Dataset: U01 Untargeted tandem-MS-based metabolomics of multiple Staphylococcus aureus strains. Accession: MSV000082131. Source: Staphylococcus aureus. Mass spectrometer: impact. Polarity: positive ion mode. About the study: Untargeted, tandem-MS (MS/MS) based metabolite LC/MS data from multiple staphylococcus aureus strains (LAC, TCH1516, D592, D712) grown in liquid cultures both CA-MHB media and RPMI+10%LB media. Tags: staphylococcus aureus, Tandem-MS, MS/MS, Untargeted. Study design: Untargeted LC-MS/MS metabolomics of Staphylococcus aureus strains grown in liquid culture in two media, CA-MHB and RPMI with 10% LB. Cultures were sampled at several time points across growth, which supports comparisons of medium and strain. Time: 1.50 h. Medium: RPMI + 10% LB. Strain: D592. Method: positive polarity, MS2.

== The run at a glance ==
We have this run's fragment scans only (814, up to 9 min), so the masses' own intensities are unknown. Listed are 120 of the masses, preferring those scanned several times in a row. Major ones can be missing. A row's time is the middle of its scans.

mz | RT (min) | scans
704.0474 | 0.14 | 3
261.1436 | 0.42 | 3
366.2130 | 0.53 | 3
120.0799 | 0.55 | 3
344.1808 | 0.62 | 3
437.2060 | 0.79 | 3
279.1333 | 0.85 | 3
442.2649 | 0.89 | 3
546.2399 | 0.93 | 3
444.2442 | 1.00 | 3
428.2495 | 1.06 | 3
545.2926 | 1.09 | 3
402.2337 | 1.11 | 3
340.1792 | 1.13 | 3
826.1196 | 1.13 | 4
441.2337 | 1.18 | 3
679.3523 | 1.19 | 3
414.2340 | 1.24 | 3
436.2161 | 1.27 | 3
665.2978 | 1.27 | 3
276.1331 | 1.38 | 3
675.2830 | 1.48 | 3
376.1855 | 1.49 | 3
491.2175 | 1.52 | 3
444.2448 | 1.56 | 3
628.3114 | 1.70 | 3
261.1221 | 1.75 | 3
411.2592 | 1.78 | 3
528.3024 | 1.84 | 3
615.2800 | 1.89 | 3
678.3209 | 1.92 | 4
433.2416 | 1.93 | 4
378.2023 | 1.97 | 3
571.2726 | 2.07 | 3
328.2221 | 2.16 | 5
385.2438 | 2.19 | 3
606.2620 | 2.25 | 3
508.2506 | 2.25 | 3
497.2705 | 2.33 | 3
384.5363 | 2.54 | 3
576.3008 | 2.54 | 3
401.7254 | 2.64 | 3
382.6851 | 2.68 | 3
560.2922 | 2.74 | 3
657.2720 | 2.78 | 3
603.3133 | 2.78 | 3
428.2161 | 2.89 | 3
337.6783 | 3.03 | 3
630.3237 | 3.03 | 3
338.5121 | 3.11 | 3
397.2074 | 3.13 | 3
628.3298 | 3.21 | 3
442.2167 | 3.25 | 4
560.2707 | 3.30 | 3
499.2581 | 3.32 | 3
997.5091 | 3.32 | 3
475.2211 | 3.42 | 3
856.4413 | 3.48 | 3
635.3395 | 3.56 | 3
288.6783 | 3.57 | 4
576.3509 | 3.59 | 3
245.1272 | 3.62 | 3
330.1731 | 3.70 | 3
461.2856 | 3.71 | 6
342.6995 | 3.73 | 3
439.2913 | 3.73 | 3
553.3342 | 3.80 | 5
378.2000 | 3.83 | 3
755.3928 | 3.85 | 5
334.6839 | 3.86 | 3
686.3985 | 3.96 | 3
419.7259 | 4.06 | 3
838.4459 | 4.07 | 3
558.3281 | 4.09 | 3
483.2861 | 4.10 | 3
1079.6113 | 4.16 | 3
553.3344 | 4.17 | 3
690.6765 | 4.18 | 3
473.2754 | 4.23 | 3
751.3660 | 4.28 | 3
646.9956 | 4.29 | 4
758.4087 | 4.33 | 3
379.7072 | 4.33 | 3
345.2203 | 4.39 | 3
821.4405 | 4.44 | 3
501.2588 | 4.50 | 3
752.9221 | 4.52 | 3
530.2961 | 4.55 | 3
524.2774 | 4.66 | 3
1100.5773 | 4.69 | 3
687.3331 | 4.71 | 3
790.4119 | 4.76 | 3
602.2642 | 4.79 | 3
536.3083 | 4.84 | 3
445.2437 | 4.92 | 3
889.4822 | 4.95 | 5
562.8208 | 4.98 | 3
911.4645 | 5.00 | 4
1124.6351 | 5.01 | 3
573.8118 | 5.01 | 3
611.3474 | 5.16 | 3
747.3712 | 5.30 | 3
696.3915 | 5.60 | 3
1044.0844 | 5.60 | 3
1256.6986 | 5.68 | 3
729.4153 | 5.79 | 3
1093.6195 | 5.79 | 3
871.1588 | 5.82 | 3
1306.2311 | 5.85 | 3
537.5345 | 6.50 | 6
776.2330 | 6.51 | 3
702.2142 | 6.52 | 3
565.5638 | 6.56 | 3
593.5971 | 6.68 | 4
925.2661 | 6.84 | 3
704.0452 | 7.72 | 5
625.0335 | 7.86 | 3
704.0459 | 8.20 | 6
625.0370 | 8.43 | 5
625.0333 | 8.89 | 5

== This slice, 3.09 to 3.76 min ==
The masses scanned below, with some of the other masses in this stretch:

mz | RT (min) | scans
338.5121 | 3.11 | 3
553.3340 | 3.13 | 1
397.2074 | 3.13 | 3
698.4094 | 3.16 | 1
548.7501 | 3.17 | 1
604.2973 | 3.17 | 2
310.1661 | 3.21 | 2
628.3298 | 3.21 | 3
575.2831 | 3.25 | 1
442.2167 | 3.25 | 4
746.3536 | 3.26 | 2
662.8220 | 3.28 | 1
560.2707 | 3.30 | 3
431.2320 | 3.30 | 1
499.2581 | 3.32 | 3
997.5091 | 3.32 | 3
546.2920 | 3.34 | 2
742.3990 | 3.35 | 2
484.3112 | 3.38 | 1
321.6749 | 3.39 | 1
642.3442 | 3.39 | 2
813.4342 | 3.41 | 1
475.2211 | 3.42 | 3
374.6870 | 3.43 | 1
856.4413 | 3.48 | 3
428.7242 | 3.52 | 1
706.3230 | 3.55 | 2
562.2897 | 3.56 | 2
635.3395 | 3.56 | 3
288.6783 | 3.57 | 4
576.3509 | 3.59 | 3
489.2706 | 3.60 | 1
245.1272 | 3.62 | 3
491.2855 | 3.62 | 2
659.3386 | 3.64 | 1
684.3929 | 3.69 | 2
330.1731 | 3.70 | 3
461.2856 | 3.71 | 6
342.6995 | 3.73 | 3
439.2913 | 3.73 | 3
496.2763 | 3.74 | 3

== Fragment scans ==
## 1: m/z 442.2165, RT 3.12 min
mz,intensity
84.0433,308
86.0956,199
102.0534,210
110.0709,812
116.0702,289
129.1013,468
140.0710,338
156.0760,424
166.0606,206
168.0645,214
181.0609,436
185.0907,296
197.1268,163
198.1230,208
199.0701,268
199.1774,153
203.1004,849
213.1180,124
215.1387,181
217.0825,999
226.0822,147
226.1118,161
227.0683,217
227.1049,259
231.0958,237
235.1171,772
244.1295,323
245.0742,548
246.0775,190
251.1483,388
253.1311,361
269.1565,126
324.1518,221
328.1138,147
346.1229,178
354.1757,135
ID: Small ions: 140.0710 C7H10NO2+, 116.0702 C5H10NO2+, 102.0534 C4H8NO2+, 86.0956 C5H12N+. No formula scored well. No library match.

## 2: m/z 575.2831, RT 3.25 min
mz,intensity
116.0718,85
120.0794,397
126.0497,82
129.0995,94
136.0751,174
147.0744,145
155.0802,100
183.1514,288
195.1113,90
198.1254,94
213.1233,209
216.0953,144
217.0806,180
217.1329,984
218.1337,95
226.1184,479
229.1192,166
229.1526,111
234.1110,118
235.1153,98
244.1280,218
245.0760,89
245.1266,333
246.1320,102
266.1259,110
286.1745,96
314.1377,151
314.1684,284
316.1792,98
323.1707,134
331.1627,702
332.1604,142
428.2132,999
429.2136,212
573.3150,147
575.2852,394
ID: Tentatively NC(=O)CCC(NC(=O)C1CCCN1C(=O)C1CCCN1C(=O)C(N)Cc1ccccc1)C(=O)NC(CO)C(=O)O or a related isomer (C27H38N6O8, [M+H]+). Likely class: Polypeptides.
Peak assignments:
120.0794 C8H10N+
136.0751 C8H10NO+
155.0802 C7H11N2O2+
195.1113 C10H15N2O2+
198.1254 C14H16N+
213.1233 C10H17N2O3+
217.1329 C13H17N2O+
229.1526 C11H21N2O3+
234.1110 C13H16NO3+
244.1280 C10H18N3O4+
245.1266 C14H17N2O2+
266.1259 C16H16N3O+
286.1745 C13H24N3O4+
314.1684 C14H24N3O5+
331.1627 C18H23N2O4+
575.2852 C27H39N6O8+ (precursor)
Ranked candidates for C27H38N6O8 [M+H]+:
NC(=O)CCC(NC(=O)C1CCCN1C(=O)C1CCCN1C(=O)C(N)Cc1ccccc1)C(=O)NC(CO)C(=O)O 43%
other 57%

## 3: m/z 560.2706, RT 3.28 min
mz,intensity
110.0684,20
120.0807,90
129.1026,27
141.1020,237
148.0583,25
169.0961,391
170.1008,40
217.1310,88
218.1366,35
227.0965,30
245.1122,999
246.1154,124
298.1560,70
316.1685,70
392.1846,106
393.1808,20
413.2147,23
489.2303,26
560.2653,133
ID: Likely CC(N)C(=O)N1CCCC1C(=O)NC(Cc1ccccc1)C(=O)N1CCCC1C(=O)NC(CCC(=O)O)C(=O)O or a close isomer (C27H37N5O8, [M+H]+). Likely class: Polypeptides.
Peak assignments:
120.0807 C8H10N+
141.1020 C7H13N2O+
169.0961 C8H13N2O2+
217.1310 C13H17N2O+
245.1122 C10H17N2O5+
298.1560 C22H20N+
392.1846 C24H26NO4+

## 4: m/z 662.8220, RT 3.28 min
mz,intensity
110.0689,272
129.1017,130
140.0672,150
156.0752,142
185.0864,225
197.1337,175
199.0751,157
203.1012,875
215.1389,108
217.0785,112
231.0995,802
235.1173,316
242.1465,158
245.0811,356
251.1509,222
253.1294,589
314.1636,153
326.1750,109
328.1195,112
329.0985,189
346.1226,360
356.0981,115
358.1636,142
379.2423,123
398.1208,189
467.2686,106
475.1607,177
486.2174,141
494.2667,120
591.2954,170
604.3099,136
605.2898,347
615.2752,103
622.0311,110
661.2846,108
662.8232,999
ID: No formula scored well. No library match.

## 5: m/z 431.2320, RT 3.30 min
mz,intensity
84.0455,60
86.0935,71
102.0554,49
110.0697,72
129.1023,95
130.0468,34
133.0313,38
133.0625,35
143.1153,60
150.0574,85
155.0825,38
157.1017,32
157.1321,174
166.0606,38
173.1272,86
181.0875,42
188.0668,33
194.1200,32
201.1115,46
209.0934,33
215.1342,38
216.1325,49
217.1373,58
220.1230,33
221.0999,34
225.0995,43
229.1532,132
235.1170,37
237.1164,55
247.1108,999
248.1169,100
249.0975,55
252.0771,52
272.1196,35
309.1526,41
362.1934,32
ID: Tentatively CSCCC(NC(=O)C1CCCN1C(=O)C(CC(C)C)NC(=O)C(C)N)C(=O)O or a related isomer (C19H34N4O5S, [M+H]+). This scan alone may not settle the call.
Peak assignments:
102.0554 C4H8NO2+
110.0697 C5H8N3+
129.1023 C6H13N2O+
150.0574 C5H12NO2S+
157.1321 C8H17N2O+
173.1272 C8H17N2O2+
181.0875 C7H17O3S+
216.1325 C9H18N3O3+
217.1373 C10H21N2OS+
229.1532 C11H21N2O3+
247.1108 C10H19N2O3S+
309.1526 C14H21N4O4+

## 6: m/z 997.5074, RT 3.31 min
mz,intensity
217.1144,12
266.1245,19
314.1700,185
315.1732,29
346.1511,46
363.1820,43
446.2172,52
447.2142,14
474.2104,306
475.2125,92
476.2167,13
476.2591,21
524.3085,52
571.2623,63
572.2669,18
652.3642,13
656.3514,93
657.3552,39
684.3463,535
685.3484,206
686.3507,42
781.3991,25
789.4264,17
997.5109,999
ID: Best ion formula, uncertain: C46H69N12O13+. This scan alone may not settle the call.

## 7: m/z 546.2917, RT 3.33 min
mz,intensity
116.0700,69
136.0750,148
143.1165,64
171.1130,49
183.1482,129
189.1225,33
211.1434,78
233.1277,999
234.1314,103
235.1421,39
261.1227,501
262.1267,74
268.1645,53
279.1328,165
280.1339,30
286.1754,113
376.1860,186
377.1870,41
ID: Tentatively CC(N)C(=O)NC(C(=O)N1CCCC1C(=O)NC(Cc1ccc(O)cc1)C(=O)N1CCCC1C(=O)O)C(C)C or a related isomer (C27H39N5O7, [M+H]+). Likely class: Polypeptides.
Peak assignments:
116.0700 C5H10NO2+
136.0750 C8H10NO+
143.1165 C7H15N2O+
171.1130 C8H15N2O2+
183.1482 C10H19N2O+
211.1434 C11H19N2O2+
233.1277 C13H17N2O2+
261.1227 C14H17N2O3+
268.1645 C13H22N3O3+
279.1328 C14H19N2O4+
286.1754 C13H24N3O4+

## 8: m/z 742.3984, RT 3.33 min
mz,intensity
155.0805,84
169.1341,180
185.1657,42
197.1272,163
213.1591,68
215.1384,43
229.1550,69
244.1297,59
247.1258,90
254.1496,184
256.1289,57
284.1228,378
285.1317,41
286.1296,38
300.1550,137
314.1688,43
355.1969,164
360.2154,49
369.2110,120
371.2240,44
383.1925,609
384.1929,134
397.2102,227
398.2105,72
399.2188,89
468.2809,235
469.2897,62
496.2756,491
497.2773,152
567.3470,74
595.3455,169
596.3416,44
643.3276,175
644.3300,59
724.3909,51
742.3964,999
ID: Tentatively CCC(C)C(NC(=O)C(CCC(=O)O)NC(=O)CNC(=O)C1CCCN1C(=O)C(N)C(C)C)C(=O)NC(C(=O)NC(CCC(=O)O)C(=O)O)C(C)C or a related isomer (C33H55N7O12, [M+H]+).
Peak assignments:
155.0805 C7H11N2O2+
197.1272 C10H17N2O2+
213.1591 C11H21N2O2+
215.1384 C10H19N2O3+
643.3276 C28H47N6O11+
742.3964 C33H56N7O12+ (precursor)
Ranked candidates for C33H55N7O12 [M+H]+:
CCC(C)C(NC(=O)C(CCC(=O)O)NC(=O)CNC(=O)C1CCCN1C(=O)C(N)C(C)C)C(=O)NC(C(=O)NC(CCC(=O)O)C(=O)O)C(C)C 29%
other 71%

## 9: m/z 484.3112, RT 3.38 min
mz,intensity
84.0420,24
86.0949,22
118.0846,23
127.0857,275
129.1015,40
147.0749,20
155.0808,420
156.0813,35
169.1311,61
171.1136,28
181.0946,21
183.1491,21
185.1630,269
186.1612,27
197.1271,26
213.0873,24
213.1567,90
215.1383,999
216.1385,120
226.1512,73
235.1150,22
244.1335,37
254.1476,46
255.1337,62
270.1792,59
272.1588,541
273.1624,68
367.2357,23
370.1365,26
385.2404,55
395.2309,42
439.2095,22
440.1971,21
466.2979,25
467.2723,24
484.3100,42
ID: Tentatively CC(C)CC(NC(=O)C(N)C(C)C)C(=O)NCC(=O)N1CCCC1C(=O)NC(C(=O)O)C(C)C or a related isomer (C23H41N5O6, [M+H]+). Likely class: Polypeptides.
Peak assignments:
127.0857 C6H11N2O+
129.1015 C6H13N2O+
155.0808 C7H11N2O2+
185.1630 C10H21N2O+
215.1383 C10H19N2O3+
216.1385 C14H18NO+
226.1512 C6H20N5O4+
254.1476 C12H20N3O3+
255.1337 C12H19N2O4+
270.1792 C13H24N3O3+
272.1588 C12H22N3O4+
385.2404 C18H33N4O5+
484.3100 C23H42N5O6+ (precursor)
Ranked candidates for C23H41N5O6 [M+H]+:
CC(C)CC(NC(=O)C(N)C(C)C)C(=O)NCC(=O)N1CCCC1C(=O)NC(C(=O)O)C(C)C 20%
CCC(C)C(NC(=O)C(N)C(C)C)C(=O)NCC(=O)N1CCCC1C(=O)NC(C(=O)O)C(C)C (in silico) 4%
CCC(C)C(N)C(=O)NC(C(=O)NCC(=O)N1CCCC1C(=O)NC(C(=O)O)C(C)C)C(C)C (in silico) 3%
other 73%

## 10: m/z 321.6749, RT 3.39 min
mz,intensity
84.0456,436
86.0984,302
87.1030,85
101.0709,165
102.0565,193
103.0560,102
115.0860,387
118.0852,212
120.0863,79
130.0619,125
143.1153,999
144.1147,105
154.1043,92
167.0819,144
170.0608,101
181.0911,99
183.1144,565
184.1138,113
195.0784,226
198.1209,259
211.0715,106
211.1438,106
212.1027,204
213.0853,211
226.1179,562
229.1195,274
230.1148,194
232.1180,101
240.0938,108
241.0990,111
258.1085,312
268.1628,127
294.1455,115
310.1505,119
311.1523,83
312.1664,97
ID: Small ions: 118.0852 C5H12NO2+, 115.0860 C5H11N2O+, 101.0709 C4H9N2O+. No formula scored well. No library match.

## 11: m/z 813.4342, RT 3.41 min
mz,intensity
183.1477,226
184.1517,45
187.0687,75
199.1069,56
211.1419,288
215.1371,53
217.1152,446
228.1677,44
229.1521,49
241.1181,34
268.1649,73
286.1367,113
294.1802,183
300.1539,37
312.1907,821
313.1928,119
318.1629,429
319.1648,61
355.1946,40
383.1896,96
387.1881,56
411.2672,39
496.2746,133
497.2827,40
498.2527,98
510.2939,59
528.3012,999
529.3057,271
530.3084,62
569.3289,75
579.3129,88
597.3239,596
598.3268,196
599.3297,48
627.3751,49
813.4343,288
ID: C36H61N8O13+; most likely C36H60N8O13 as [M+H]+. No structure assigned.
Peak assignments:
183.1477 C10H19N2O+
199.1069 C9H15N2O3+
211.1419 C11H19N2O2+
215.1371 C10H19N2O3+
268.1649 C13H22N3O3+
294.1802 C15H24N3O3+
813.4343 C36H61N8O13+ (precursor)

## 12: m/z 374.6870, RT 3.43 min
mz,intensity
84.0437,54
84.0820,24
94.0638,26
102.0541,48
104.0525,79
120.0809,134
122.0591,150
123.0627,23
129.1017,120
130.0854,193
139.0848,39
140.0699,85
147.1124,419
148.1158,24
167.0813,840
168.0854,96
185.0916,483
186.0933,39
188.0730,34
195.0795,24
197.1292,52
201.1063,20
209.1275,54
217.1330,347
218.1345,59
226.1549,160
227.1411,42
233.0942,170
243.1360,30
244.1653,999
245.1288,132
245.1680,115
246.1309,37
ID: Small ions: 120.0809 C8H10N+, 84.0437 C4H6NO+. No formula scored well. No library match.

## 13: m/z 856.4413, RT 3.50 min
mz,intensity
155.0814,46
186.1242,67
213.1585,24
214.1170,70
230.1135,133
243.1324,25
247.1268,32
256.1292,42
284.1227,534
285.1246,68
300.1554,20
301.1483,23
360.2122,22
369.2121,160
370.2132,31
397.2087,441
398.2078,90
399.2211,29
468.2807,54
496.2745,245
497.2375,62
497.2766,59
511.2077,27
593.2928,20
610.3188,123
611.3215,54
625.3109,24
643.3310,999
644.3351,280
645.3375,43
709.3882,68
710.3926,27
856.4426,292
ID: C37H62N9O14+; most likely C37H61N9O14 as [M+H]+. No structure assigned. Likely class: Carboxylic acids and derivatives.
Peak assignments:
155.0814 C7H11N2O2+
214.1170 C9H16N3O3+
856.4426 C37H62N9O14+ (precursor)
Ranked candidates for C37H61N9O14 [M+H]+:
CCC(C)C(NC(=O)C(CCC(=O)O)NC(=O)CNC(=O)C1CCCN1C(=O)C(NC(=O)C(N)CC(N)=O)C(C)C)C(=O)NC(C(=O)NC(CCC(=O)O)C(=O)O)C(C)C (in silico) 7%
CC(C)CC(NC(=O)C(CCC(=O)O)NC(=O)CNC(=O)C1CCCN1C(=O)C(NC(=O)C(N)CC(N)=O)C(C)C)C(=O)NC(C(=O)NC(CCC(=O)O)C(=O)O)C(C)C (in silico) 4%
other 89%

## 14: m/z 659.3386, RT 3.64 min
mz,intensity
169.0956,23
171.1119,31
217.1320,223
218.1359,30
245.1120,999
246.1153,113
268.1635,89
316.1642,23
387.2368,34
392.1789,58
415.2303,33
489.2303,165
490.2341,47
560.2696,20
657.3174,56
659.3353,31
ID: Likely CC(NC(=O)C(N)C(C)C)C(=O)N1CCCC1C(=O)NC(Cc1ccccc1)C(=O)N1CCCC1C(=O)NC(CCC(=O)O)C(=O)O or a close isomer (C32H46N6O9, [M+H]+). Likely class: Carboxylic acids and derivatives.
Peak assignments:
217.1320 C13H17N2O+
268.1635 C13H22N3O3+
392.1789 C19H26N3O6+
659.3353 C32H47N6O9+ (precursor)

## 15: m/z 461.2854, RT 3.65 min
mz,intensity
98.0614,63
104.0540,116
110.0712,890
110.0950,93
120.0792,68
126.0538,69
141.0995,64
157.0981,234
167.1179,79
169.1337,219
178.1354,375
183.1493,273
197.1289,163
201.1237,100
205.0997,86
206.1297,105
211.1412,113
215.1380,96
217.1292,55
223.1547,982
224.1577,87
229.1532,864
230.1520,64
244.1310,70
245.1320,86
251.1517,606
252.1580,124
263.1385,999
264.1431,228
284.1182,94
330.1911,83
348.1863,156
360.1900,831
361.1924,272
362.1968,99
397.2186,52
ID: Small ions: 169.1337 C9H17N2O+, 167.1179 C9H15N2O+. No formula scored well. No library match.

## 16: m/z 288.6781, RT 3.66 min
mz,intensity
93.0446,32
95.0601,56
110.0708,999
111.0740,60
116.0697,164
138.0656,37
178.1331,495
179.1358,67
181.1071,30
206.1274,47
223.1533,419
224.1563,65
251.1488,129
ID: No formula scored well. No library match.

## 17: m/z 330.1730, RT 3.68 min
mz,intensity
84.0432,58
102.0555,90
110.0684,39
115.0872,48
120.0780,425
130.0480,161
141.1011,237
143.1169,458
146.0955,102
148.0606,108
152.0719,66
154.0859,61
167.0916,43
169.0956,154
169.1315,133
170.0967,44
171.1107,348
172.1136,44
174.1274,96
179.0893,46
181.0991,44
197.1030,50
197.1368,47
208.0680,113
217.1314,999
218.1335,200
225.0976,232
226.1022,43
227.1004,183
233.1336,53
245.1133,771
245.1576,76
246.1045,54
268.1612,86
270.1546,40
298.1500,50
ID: Small ions: 174.1274 C12H16N+, 146.0955 C10H12N+, 102.0555 C4H8NO2+. No formula scored well. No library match.

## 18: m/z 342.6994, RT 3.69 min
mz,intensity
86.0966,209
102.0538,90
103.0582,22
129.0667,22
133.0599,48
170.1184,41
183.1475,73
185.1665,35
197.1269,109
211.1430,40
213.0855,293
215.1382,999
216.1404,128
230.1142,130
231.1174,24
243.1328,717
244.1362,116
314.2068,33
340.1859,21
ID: Small ions: 102.0538 C4H8NO2+, 86.0966 C5H12N+. No formula scored well. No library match.

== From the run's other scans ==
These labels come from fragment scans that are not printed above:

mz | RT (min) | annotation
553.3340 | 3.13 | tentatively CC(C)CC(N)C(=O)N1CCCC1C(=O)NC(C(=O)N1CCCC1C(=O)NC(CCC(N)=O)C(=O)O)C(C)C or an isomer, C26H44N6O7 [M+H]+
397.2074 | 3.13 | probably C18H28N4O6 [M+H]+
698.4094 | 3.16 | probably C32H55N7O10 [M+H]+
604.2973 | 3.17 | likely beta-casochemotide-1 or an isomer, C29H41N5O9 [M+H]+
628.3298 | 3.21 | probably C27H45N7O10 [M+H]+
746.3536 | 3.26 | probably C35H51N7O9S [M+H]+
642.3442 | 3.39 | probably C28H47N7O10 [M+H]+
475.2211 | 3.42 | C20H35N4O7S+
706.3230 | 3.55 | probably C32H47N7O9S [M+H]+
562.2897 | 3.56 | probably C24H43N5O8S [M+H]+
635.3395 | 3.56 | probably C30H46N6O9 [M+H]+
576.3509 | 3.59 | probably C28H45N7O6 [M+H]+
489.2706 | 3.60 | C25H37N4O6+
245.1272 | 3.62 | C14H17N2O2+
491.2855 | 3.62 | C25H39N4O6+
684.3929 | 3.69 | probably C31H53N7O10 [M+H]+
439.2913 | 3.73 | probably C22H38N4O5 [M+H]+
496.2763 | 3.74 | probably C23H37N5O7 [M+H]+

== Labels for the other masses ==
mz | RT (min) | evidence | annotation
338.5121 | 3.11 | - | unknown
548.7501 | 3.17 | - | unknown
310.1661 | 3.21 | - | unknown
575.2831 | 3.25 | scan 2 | tentatively NC(=O)CCC(NC(=O)C1CCCN1C(=O)C1CCCN1C(=O)C(N)Cc1ccccc1)C(=O)NC(CO)C(=O)O or an isomer, C27H38N6O8 [M+H]+
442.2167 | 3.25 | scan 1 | unknown
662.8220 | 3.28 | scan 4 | unknown
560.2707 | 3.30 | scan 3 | likely CC(N)C(=O)N1CCCC1C(=O)NC(Cc1ccccc1)C(=O)N1CCCC1C(=O)NC(CCC(=O)O)C(=O)O or an isomer, C27H37N5O8 [M+H]+
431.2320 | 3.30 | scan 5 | tentatively CSCCC(NC(=O)C1CCCN1C(=O)C(CC(C)C)NC(=O)C(C)N)C(=O)O or an isomer, C19H34N4O5S [M+H]+
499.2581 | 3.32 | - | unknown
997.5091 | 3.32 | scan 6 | tentatively C46H69N12O13+
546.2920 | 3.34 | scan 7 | tentatively CC(N)C(=O)NC(C(=O)N1CCCC1C(=O)NC(Cc1ccc(O)cc1)C(=O)N1CCCC1C(=O)O)C(C)C or an isomer, C27H39N5O7 [M+H]+
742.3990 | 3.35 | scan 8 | tentatively CCC(C)C(NC(=O)C(CCC(=O)O)NC(=O)CNC(=O)C1CCCN1C(=O)C(N)C(C)C)C(=O)NC(C(=O)NC(CCC(=O)O)C(=O)O)C(C)C or an isomer, C33H55N7O12 [M+H]+
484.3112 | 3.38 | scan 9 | tentatively CC(C)CC(NC(=O)C(N)C(C)C)C(=O)NCC(=O)N1CCCC1C(=O)NC(C(=O)O)C(C)C or an isomer, C23H41N5O6 [M+H]+
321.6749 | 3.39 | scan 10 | unknown
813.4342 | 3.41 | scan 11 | probably C36H60N8O13 [M+H]+
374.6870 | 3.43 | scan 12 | unknown
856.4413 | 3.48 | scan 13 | probably C37H61N9O14 [M+H]+
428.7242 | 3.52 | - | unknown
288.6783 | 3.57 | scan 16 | unknown
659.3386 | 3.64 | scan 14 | likely CC(NC(=O)C(N)C(C)C)C(=O)N1CCCC1C(=O)NC(Cc1ccccc1)C(=O)N1CCCC1C(=O)NC(CCC(=O)O)C(=O)O or an isomer, C32H46N6O9 [M+H]+
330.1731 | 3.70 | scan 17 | unknown
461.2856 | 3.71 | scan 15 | unknown
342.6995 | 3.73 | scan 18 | unknown